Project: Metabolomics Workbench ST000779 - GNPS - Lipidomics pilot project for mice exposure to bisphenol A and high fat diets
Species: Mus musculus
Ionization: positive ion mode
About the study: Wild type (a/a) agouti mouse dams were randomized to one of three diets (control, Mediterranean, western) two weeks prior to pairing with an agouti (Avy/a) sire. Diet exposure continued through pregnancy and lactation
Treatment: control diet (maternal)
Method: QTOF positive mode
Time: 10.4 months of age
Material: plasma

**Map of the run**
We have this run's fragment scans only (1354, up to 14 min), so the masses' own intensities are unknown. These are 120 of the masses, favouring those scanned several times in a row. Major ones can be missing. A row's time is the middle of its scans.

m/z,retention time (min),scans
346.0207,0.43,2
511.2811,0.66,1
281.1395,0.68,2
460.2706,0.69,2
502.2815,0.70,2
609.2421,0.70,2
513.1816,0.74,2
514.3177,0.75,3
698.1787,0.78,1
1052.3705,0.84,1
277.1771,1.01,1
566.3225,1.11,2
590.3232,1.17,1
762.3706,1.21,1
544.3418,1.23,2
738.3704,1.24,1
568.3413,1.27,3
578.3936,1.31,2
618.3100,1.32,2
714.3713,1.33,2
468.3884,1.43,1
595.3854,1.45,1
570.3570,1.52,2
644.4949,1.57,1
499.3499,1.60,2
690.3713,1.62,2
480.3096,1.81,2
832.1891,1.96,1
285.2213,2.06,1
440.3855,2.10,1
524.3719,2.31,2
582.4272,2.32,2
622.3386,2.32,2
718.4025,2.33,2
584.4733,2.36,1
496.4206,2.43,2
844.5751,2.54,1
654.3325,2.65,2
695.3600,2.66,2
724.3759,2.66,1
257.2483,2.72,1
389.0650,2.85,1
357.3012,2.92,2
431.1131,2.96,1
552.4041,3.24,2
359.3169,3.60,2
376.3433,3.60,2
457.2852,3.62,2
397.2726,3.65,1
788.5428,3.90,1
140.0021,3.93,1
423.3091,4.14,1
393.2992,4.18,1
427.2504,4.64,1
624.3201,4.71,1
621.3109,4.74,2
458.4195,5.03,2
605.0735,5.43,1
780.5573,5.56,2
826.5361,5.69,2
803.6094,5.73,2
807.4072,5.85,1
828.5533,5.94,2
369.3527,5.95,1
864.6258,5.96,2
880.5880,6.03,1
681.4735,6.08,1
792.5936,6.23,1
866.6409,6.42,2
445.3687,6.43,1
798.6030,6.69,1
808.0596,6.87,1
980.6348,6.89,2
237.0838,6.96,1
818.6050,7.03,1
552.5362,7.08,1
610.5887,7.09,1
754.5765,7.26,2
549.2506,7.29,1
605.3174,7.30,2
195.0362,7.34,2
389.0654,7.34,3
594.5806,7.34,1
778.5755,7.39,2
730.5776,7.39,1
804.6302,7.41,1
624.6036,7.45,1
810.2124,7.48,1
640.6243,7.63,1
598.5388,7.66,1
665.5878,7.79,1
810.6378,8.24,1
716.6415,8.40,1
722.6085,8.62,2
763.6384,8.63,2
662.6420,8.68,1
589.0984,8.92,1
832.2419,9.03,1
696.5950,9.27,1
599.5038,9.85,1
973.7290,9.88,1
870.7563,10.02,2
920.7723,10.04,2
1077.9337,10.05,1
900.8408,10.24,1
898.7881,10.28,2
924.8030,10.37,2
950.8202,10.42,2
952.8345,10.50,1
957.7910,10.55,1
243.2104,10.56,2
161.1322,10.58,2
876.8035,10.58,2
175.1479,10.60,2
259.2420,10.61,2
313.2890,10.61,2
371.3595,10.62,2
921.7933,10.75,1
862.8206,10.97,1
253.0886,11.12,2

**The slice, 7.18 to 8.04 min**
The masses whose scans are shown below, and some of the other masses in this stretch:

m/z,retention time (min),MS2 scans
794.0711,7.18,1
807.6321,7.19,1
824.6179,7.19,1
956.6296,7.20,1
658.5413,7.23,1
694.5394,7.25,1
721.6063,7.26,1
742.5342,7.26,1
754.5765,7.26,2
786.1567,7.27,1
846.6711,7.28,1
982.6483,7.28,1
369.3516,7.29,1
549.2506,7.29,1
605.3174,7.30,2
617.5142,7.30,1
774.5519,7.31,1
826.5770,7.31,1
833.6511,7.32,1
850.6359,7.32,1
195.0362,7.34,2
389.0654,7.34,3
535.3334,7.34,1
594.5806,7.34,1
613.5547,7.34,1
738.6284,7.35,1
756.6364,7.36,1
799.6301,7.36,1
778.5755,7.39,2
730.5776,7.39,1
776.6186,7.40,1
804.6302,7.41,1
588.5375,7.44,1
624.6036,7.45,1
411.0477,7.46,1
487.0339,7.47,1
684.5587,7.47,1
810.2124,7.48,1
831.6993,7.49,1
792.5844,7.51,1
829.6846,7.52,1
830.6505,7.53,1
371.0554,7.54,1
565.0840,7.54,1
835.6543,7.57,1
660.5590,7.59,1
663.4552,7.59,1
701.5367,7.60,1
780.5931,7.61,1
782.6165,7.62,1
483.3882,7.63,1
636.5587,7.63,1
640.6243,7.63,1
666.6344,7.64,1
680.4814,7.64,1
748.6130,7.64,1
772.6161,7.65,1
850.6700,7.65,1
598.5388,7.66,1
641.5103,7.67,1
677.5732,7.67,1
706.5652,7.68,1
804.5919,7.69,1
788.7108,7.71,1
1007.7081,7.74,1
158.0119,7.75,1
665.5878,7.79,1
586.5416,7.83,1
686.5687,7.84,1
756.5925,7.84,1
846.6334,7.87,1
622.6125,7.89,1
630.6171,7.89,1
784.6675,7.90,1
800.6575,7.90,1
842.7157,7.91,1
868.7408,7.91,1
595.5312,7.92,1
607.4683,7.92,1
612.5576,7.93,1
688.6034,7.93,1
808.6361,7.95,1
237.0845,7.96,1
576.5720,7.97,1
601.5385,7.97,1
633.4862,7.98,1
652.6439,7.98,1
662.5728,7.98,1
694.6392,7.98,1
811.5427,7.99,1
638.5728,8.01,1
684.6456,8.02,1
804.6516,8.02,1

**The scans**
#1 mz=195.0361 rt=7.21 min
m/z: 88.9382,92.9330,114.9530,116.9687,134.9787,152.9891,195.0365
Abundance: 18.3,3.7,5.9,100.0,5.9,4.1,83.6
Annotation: Reads as inorganic or metal-containing ion. Confidence 0.80.

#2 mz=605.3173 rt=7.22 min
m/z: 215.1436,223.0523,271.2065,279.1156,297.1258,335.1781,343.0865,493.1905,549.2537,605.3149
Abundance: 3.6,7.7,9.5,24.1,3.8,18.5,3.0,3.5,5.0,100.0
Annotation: C33H50O6P2, [M+H]+: Bis (2,4-di-tert-butylphenyl) pentaerythritol diphosphite or an isomer (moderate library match). CC(C)(C)c1ccc(OP2OCC3(CO2)COP(Oc2ccc(C(C)(C)C)cc2C(C)(C)C)OC3)c(C(C)(C)C)c1.
Peaks:
  m/z 215.1436 C15H19O+
  m/z 223.0523 C11H12O3P+
  m/z 271.2065 C19H27O+
  m/z 279.1156 C15H20O3P+
  m/z 335.1781 C19H28O3P+
  m/z 605.3149 C33H51O6P2+ (precursor)

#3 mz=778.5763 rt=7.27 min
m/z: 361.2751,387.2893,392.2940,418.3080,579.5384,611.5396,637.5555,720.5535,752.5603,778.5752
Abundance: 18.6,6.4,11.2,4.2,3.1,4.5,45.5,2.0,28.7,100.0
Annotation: The ion is C45H81NO7P+. Confidence 0.97. Class: Glycerophospholipids.
Peaks:
  m/z 361.2751 C23H37O3+
  m/z 387.2893 C25H39O3+
  m/z 418.3080 C22H45NO4P+
  m/z 579.5384 C37H71O4+
  m/z 611.5396 C41H71O3+
  m/z 752.5603 C43H79NO7P+ (C2H2 lost)
  m/z 778.5752 C45H81NO7P+ (precursor)

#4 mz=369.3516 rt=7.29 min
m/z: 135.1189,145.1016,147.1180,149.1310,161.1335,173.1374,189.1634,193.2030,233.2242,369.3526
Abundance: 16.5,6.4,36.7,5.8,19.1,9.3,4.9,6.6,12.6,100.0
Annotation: The ion is C27H45+. Confidence 0.92.
Peaks:
  m/z 145.1016 C11H13+
  m/z 147.1180 C11H15+
  m/z 161.1335 C12H17+
  m/z 189.1634 C14H21+
  m/z 369.3526 C27H45+ (precursor)

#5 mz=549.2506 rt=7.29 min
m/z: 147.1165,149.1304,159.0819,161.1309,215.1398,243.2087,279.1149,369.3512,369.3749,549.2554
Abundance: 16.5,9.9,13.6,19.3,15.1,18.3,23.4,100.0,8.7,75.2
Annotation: Ion formula probably C29H43O6P2+. This scan alone may not settle the call.

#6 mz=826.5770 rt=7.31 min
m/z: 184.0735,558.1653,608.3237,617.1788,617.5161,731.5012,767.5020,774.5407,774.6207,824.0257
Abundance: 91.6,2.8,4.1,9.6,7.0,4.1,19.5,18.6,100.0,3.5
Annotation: Ion formula probably C49H81NO7P+. Confidence 0.60.
Peaks:
  m/z 184.0735 C5H15NO4P+
  m/z 731.5012 C43H72O7P+ (C6H9N lost)
  m/z 767.5020 C46H72O7P+ (C3H9N lost)
  m/z 774.5407 C49H75O5P+•

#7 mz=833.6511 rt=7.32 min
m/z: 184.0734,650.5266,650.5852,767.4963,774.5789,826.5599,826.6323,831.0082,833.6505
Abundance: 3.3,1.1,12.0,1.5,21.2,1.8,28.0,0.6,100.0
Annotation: Ion formula probably C47H91N2NaO6P+. This scan alone may not settle the call. Confidence 0.80.
Peaks:
  m/z 774.5789 C44H82NNaO6P+ (C3H9N lost)
  m/z 833.6505 C47H91N2NaO6P+ (precursor)

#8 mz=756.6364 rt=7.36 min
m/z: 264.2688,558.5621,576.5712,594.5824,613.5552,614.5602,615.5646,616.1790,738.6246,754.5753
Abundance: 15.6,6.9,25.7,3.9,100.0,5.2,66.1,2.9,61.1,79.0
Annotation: Lipid HexCer 38:1;O2 (C44H85NO8, [M+H]+); chains and positions are not fixed. Confidence 0.94.
Peaks:
  m/z 264.2688 C18H34N+
  m/z 558.5621 C38H72NO+
  m/z 576.5712 C38H74NO2+
  m/z 613.5552 C41H73O3+
  m/z 738.6246 C44H84NO7+ (H2O lost)

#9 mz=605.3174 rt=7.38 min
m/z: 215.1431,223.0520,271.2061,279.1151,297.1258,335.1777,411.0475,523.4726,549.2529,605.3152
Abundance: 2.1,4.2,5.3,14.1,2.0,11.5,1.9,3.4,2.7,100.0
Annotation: C33H50O6P2, [M+H]+: Bis (2,4-di-tert-butylphenyl) pentaerythritol diphosphite or an isomer (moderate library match). c1cc(OP2OCC3(COP(Oc4ccc(C(C)(C)C)cc4C(C)(C)C)OC3)CO2)c(C(C)(C)C)cc1C(C)(C)C.
Peaks:
  m/z 215.1431 C15H19O+
  m/z 223.0520 C11H12O3P+
  m/z 271.2061 C19H27O+
  m/z 279.1151 C15H20O3P+
  m/z 605.3152 C33H51O6P2+ (precursor)

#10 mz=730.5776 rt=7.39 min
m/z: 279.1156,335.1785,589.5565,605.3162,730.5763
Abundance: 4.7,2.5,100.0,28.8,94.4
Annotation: Ion formula probably C41H81NO7P+. Confidence 0.87. Class: Glycerophospholipids.
Peaks:
  m/z 279.1156 C15H20O3P+
  m/z 589.5565 C39H73O3+
  m/z 730.5763 C41H81NO7P+ (precursor)

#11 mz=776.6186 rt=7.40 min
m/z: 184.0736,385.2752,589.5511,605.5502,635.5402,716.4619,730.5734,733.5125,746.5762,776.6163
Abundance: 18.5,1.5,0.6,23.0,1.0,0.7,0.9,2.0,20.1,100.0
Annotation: PC 35:0, C43H86NO8P, [M+H]+; phosphatidylcholine by its class-specific fragments.
Peaks:
  m/z 184.0736 C5H15NO4P+
  m/z 385.2752 C25H37O3+
  m/z 605.5502 C39H73O4+
  m/z 635.5402 C36H76O6P+
  m/z 746.5762 C41H81NO8P+ (C2H6 lost)
  m/z 776.6163 C43H87NO8P+ (precursor)

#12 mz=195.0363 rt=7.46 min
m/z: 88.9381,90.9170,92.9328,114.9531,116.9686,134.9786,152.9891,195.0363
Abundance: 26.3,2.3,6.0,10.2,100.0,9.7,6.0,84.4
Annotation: Reads as inorganic or metal-containing ion. Confidence 0.80.

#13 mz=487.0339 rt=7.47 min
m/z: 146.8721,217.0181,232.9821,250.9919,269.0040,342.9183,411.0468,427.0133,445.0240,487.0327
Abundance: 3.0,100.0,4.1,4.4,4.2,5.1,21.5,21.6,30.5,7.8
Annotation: Losses from the precursor: C2H2O to 445.0240, C2H4O2 to 427.0133. No formula scored well. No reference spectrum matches.

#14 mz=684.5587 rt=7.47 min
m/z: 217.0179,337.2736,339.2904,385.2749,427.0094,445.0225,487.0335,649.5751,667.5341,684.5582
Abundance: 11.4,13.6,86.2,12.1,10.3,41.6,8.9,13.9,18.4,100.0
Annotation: Ion C43H74NO5+, likely [M+NH4]+ of C43H70O5; structure open. Confidence 0.97. Class: Glycerolipids.
Peaks:
  m/z 337.2736 C21H37O3+
  m/z 339.2904 C21H39O3+
  m/z 385.2749 C25H37O3+
  m/z 667.5341 C43H71O5+ (NH3 lost)
  m/z 684.5582 C43H74NO5+ (precursor)

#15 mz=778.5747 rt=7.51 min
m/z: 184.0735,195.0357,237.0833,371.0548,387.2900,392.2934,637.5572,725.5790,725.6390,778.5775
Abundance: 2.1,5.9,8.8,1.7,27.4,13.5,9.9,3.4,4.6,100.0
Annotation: The ion is C45H81NO7P+. Confidence 1.00. Class: Glycerophospholipids.
Peaks:
  m/z 184.0735 C5H15NO4P+
  m/z 387.2900 C25H39O3+
  m/z 392.2934 C20H43NO4P+
  m/z 637.5572 C43H73O3+
  m/z 778.5775 C45H81NO7P+ (precursor)

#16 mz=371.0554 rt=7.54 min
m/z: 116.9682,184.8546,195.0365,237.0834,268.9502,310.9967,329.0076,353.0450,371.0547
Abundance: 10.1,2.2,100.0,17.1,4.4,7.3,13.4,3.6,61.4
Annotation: Reads as metal adduct ion. This scan alone may not settle the call. Confidence 0.76.

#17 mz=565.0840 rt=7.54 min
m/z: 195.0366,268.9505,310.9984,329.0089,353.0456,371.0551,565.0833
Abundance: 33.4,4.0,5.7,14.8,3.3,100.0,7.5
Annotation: Candidate ion formulas, none certain: C16H27N2O16P2+, score 0.39. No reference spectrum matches.

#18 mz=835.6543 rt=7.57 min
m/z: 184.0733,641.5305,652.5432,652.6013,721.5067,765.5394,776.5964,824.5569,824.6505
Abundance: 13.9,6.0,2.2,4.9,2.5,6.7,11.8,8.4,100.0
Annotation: Ion formula probably C45H92N2O9P+.

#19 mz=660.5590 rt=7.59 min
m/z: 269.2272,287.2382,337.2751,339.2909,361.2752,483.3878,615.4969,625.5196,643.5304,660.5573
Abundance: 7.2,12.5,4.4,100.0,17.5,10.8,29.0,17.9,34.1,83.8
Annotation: Lipid: DG 18:1_20:4 (C41H70O5, [M+NH4]+).
Peaks:
  m/z 269.2272 C20H29+
  m/z 287.2382 C20H31O+
  m/z 337.2751 C21H37O3+
  m/z 339.2909 C21H39O3+
  m/z 361.2752 C23H37O3+
  m/z 625.5196 C41H69O4+ (H2O + NH3 lost)
  m/z 643.5304 C41H71O5+ (NH3 lost)
  m/z 660.5573 C41H74NO5+ (precursor)

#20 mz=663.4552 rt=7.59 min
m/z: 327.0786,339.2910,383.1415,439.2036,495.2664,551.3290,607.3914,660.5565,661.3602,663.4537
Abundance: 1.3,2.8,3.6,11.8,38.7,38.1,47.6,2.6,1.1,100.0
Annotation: Putatively Tris(2,4-di-tert-butylphenyl)phosphate (C42H63O4P, [M+H]+): CC(C)(C)c1cc(C(C)(C)C)ccc1OP(=O)(Oc1ccc(C(C)(C)C)cc1C(C)(C)C)Oc1ccc(C(C)(C)C)cc1C(C)(C)C. Belongs to Organic acids and derivatives > Organic phosphoric acids and derivatives.
Peaks:
  m/z 383.1415 C22H24O4P+
  m/z 439.2036 C26H32O4P+
  m/z 495.2664 C30H40O4P+
  m/z 551.3290 C34H48O4P+
  m/z 607.3914 C38H56O4P+ (C4H8 lost)
  m/z 663.4537 C42H64O4P+ (precursor)

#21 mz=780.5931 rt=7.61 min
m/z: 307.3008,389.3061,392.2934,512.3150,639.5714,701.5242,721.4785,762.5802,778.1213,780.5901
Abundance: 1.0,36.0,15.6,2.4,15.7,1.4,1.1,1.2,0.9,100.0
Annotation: A weak lead: PE O-40:5, C45H82NO7P, [M+H]+. Confidence 0.52.
Peaks:
  m/z 389.3061 C25H41O3+
  m/z 392.2934 C20H43NO4P+
  m/z 512.3150 C27H47NO6P+
  m/z 639.5714 C43H75O3+
  m/z 780.5901 C45H83NO7P+ (precursor)

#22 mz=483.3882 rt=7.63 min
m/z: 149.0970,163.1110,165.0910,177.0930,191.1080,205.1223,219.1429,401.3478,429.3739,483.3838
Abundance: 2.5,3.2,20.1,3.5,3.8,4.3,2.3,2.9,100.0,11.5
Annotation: Candidate ion formulas, none certain: C29H55O3S+, score 0.75. The first would be C29H54O3S as [M+H]+. If C29H55O3S+: assigned product ions: 429.3739 C29H49O2+, 205.1223 C13H17O2+, 165.0910 C10H13O2+. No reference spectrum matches.

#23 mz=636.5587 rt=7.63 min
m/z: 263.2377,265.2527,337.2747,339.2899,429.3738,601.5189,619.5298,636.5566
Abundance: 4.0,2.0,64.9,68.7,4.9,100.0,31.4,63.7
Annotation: diacylglycerol; DG 18:1_18:2; C39H70O5; [M+NH4]+.
Peaks:
  m/z 337.2747 C21H37O3+
  m/z 339.2899 C21H39O3+
  m/z 601.5189 C39H69O4+ (H2O + NH3 lost)
  m/z 619.5298 C39H71O5+ (NH3 lost)
  m/z 636.5566 C39H74NO5+ (precursor)

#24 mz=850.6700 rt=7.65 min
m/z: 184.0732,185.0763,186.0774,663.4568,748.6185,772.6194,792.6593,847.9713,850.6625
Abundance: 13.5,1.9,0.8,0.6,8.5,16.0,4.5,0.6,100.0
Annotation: [M+H]+ of PC O-42:5, C50H92NO7P (rule-based lipid annotation).
Peaks:
  m/z 184.0732 C5H15NO4P+
  m/z 772.6194 C48H85O5P+•
  m/z 850.6625 C50H93NO7P+ (precursor)

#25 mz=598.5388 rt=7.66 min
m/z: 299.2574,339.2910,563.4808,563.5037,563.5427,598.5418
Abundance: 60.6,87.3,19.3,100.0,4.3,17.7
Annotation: The fragments point to diacylglycerol: DG 15:0_18:1, C36H68O5, [M+NH4]+.
Peaks:
  m/z 299.2574 C18H35O3+
  m/z 339.2910 C21H39O3+
  m/z 563.5037 C36H67O4+ (H2O + NH3 lost)
  m/z 598.5418 C36H72NO5+ (precursor)

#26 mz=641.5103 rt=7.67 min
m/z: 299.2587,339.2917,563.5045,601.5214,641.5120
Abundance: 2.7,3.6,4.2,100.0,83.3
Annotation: Ion formula probably C39H70NaO5+.

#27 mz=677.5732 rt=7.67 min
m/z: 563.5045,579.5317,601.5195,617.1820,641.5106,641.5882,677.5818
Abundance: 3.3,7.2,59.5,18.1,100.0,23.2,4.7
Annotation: Reads as inorganic or metal-containing ion. Confidence 0.65.

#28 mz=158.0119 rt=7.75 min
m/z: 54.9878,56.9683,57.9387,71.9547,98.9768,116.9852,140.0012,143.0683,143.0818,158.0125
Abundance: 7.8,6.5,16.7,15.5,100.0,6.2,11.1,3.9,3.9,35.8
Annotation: Reads as inorganic or metal-containing ion. Confidence 0.80.

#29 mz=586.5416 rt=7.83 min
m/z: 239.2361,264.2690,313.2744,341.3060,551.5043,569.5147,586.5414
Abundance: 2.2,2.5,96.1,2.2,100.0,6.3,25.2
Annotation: Lipid: DG 16:0_16:0 (C35H68O5, [M+NH4]+).
Peaks:
  m/z 313.2744 C19H37O3+
  m/z 551.5043 C35H67O4+ (H2O + NH3 lost)
  m/z 569.5147 C35H69O5+ (NH3 lost)
  m/z 586.5414 C35H72NO5+ (precursor)

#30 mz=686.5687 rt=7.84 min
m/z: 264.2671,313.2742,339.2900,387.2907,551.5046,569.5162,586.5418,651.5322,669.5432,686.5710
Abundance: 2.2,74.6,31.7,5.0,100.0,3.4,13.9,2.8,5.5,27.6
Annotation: Ion formula probably C43H76NO5+.
Peaks:
  m/z 313.2742 C19H37O3+
  m/z 339.2900 C21H39O3+
  m/z 387.2907 C25H39O3+
  m/z 551.5046 C35H67O4+
  m/z 586.5418 C35H72NO5+
  m/z 686.5710 C43H76NO5+ (precursor)

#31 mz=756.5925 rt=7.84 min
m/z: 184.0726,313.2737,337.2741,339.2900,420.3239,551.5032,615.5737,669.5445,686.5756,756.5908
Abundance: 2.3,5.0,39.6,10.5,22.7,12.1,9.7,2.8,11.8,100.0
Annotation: The ion is C43H83NO7P+. Confidence 1.00. Class: Glycerophospholipids.
Peaks:
  m/z 313.2737 C19H37O3+
  m/z 337.2741 C21H37O3+
  m/z 339.2900 C21H39O3+
  m/z 420.3239 C22H47NO4P+
  m/z 551.5032 C35H67O4+
  m/z 615.5737 C41H75O3+
  m/z 756.5908 C43H83NO7P+ (precursor)

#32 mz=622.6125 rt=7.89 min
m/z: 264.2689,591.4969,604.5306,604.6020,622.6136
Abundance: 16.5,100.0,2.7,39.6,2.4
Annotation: The ion is C40H80NO3+. Some main peaks are unassigned, so the spectrum may be mixed.

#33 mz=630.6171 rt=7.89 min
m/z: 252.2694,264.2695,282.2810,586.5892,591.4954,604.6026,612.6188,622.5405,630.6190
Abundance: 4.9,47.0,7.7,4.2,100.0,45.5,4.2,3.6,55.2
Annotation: The fragments point to ceramide: Cer 18:1;O2/24:1, C42H81NO3, [M+H-H2O]+. Double-bond positions are not determined.
Peaks:
  m/z 252.2694 C17H34N+
  m/z 264.2695 C18H34N+
  m/z 282.2810 C18H36NO+
  m/z 604.6026 C40H78NO2+ (C2H2 lost)
  m/z 630.6190 C42H80NO2+ (precursor)

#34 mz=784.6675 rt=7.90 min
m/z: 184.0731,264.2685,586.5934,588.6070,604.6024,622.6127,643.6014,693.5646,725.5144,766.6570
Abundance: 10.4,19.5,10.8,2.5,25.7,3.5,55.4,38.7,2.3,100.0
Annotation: Ion C46H90NO8+, likely [M+H]+ of C46H89NO8; structure open. Confidence 0.96. Class: Sphingolipids.
Peaks:
  m/z 264.2685 C18H34N+
  m/z 586.5934 C40H76NO+
  m/z 604.6024 C40H78NO2+
  m/z 643.6014 C43H79O3+
  m/z 766.6570 C46H88NO7+ (H2O lost)

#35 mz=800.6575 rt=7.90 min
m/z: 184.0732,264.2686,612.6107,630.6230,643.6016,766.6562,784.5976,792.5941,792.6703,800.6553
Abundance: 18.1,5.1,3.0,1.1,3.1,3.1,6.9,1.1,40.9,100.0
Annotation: Ion formula probably C46H91NO7P+.

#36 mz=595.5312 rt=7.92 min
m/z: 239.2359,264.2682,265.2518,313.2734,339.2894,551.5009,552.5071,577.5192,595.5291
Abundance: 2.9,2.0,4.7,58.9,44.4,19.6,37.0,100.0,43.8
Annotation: Ion formula probably C37H71O5+.
Peaks:
  m/z 313.2734 C19H37O3+
  m/z 339.2894 C21H39O3+
  m/z 577.5192 C37H69O4+ (H2O lost)
  m/z 595.5291 C37H71O5+ (precursor)

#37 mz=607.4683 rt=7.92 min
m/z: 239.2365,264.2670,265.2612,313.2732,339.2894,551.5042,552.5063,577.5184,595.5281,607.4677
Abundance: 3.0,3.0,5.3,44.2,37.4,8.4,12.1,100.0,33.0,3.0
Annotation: Ion formula probably C35H68KO5+. This ion alone may not settle the call. Some main peaks are unassigned, so the spectrum may be mixed.

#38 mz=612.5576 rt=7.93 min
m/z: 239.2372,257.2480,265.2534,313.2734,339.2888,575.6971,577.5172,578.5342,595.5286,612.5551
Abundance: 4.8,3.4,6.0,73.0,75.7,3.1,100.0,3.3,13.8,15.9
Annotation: DG 16:0_18:1, C37H70O5, [M+NH4]+; diacylglycerol by its class-specific fragments.
Peaks:
  m/z 239.2372 C16H31O+
  m/z 265.2534 C18H33O+
  m/z 313.2734 C19H37O3+
  m/z 339.2888 C21H39O3+
  m/z 595.5286 C37H71O5+ (NH3 lost)
  m/z 612.5551 C37H74NO5+ (precursor)

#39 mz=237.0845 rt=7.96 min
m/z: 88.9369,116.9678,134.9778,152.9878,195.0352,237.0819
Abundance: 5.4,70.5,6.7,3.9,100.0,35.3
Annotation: Likely calcium adduct ion: CaC8H21O3S+. Confidence 0.93.

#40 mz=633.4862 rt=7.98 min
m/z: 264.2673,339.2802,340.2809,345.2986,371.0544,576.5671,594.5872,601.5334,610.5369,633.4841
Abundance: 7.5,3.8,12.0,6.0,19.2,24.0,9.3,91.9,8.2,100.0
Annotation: Comes out with scan 38, and together they fit one molecule, C37H70O5, as [M+NH4]+ there and [M+K]+ here. That would make the ion C37H70KO5+.

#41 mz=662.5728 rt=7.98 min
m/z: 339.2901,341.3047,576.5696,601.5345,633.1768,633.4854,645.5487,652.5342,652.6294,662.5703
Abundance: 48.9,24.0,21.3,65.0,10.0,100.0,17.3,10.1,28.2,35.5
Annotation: Ion formula probably C41H76NO5+. Some main peaks are unassigned, so the spectrum may be mixed.

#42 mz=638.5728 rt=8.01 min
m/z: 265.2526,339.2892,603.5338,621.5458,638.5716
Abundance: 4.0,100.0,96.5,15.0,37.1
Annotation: Fragments are those of a diacylglycerol. Mass fits DG 18:1_18:1, C39H72O5, as [M+NH4]+.
Peaks:
  m/z 339.2892 C21H39O3+
  m/z 603.5338 C39H71O4+ (H2O + NH3 lost)
  m/z 621.5458 C39H73O5+ (NH3 lost)
  m/z 638.5716 C39H76NO5+ (precursor)

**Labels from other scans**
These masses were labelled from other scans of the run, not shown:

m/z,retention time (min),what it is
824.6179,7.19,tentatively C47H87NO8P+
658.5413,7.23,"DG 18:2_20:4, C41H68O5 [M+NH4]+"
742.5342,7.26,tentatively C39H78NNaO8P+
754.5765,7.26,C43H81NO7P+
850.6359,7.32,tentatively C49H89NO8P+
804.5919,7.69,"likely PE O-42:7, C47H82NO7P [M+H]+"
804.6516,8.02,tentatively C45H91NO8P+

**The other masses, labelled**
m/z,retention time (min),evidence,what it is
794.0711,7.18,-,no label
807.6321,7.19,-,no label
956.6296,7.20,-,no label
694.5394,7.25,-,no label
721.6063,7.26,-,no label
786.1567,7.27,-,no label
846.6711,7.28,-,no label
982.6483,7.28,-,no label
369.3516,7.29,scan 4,C27H45+
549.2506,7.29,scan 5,tentatively C29H43O6P2+
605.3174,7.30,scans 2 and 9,"tentatively Bis (2,4-di-tert-butylphenyl) pentaerythritol diphosphite or an isomer, C33H50O6P2 [M+H]+, usually a lab contaminant"
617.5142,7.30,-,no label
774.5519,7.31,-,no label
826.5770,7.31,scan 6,tentatively C49H81NO7P+
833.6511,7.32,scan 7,tentatively C47H91N2NaO6P+
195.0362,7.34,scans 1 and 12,probably an inorganic or metal-containing ion
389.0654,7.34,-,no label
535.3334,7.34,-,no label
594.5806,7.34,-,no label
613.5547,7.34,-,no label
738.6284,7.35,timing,probably [M+H-H2O]+ of the molecule that gives 756.6364 (HexCer 38:1;O2)
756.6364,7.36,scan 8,"HexCer 38:1;O2, C44H85NO8 [M+H]+"
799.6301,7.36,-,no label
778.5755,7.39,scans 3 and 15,C45H81NO7P+
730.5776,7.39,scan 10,tentatively C41H81NO7P+
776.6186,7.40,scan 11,"PC 35:0, C43H86NO8P [M+H]+"
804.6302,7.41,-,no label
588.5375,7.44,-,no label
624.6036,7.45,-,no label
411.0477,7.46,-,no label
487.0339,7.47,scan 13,no label
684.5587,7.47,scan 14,probably C43H70O5 [M+NH4]+
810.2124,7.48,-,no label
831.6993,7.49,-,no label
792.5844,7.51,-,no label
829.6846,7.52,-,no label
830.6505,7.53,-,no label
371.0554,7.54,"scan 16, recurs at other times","probably a metal adduct ion (perhaps background, or a peak's tail)"
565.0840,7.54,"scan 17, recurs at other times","no label (perhaps background, or a peak's tail)"
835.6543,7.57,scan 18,tentatively C45H92N2O9P+
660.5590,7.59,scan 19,"DG 18:1_20:4, C41H70O5 [M+NH4]+"
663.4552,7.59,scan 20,"putatively Tris(2,4-di-tert-butylphenyl)phosphate, C42H63O4P [M+H]+, usually a lab contaminant"
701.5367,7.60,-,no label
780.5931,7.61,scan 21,"tentatively PE O-40:5, C45H82NO7P [M+H]+"
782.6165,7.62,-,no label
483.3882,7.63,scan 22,no label
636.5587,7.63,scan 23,"DG 18:1_18:2, C39H70O5 [M+NH4]+"
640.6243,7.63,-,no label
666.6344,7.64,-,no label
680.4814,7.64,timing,"probably [M+NH4]+ of the molecule that gives 663.4552 (putatively Tris(2,4-di-tert-butylphenyl)phosphate), usually a lab contaminant"
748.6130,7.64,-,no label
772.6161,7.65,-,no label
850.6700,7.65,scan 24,"PC O-42:5, C50H92NO7P [M+H]+"
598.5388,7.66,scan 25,"DG 15:0_18:1, C36H68O5 [M+NH4]+"
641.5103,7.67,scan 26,tentatively C39H70NaO5+
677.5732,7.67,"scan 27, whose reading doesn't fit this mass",no label
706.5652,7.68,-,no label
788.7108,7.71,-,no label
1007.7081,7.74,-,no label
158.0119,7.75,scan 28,probably an inorganic or metal-containing ion
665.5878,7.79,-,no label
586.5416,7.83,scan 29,"DG 16:0_16:0, C35H68O5 [M+NH4]+"
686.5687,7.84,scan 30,tentatively C43H76NO5+
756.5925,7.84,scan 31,C43H83NO7P+
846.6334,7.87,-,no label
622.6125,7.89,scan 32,probably C40H80NO3+ (the spectrum may be mixed)
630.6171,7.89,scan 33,"Cer 18:1;O2/24:1, C42H81NO3 [M+H-H2O]+"
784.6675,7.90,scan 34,probably C46H89NO8 [M+H]+
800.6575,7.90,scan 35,tentatively C46H91NO7P+
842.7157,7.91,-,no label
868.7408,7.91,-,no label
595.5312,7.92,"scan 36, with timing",probably [M+H]+ of the molecule that gives 612.5576 (DG 16:0_18:1)
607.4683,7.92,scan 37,tentatively C35H68KO5+ (the spectrum may be mixed)
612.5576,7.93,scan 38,"DG 16:0_18:1, C37H70O5 [M+NH4]+"
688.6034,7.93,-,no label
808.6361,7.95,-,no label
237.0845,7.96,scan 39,probably a calcium adduct ion
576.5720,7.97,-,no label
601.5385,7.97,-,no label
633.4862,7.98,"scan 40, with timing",probably [M+K]+ of the molecule that gives 612.5576 (DG 16:0_18:1)
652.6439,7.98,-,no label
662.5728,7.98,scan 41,tentatively C41H76NO5+ (the spectrum may be mixed)
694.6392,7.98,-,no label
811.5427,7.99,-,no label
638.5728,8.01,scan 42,"DG 18:1_18:1, C39H72O5 [M+NH4]+"
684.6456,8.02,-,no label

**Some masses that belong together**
- At 7.36 min, 2 masses probably come from one molecule, HexCer 38:1;O2 (C44H85NO8): 756.6364 [M+H]+ and 738.6284 [M+H-H2O]+.
- At 7.59 min, 2 masses probably come from one molecule, putatively Tris(2,4-di-tert-butylphenyl)phosphate (C42H63O4P), usually a lab contaminant: 663.4552 [M+H]+ and 680.4814 [M+NH4]+.
- At 7.93 min, 3 masses probably come from one molecule, DG 16:0_18:1 (C37H70O5): 612.5576 [M+NH4]+, 595.5312 [M+H]+ and 633.4862 [M+K]+.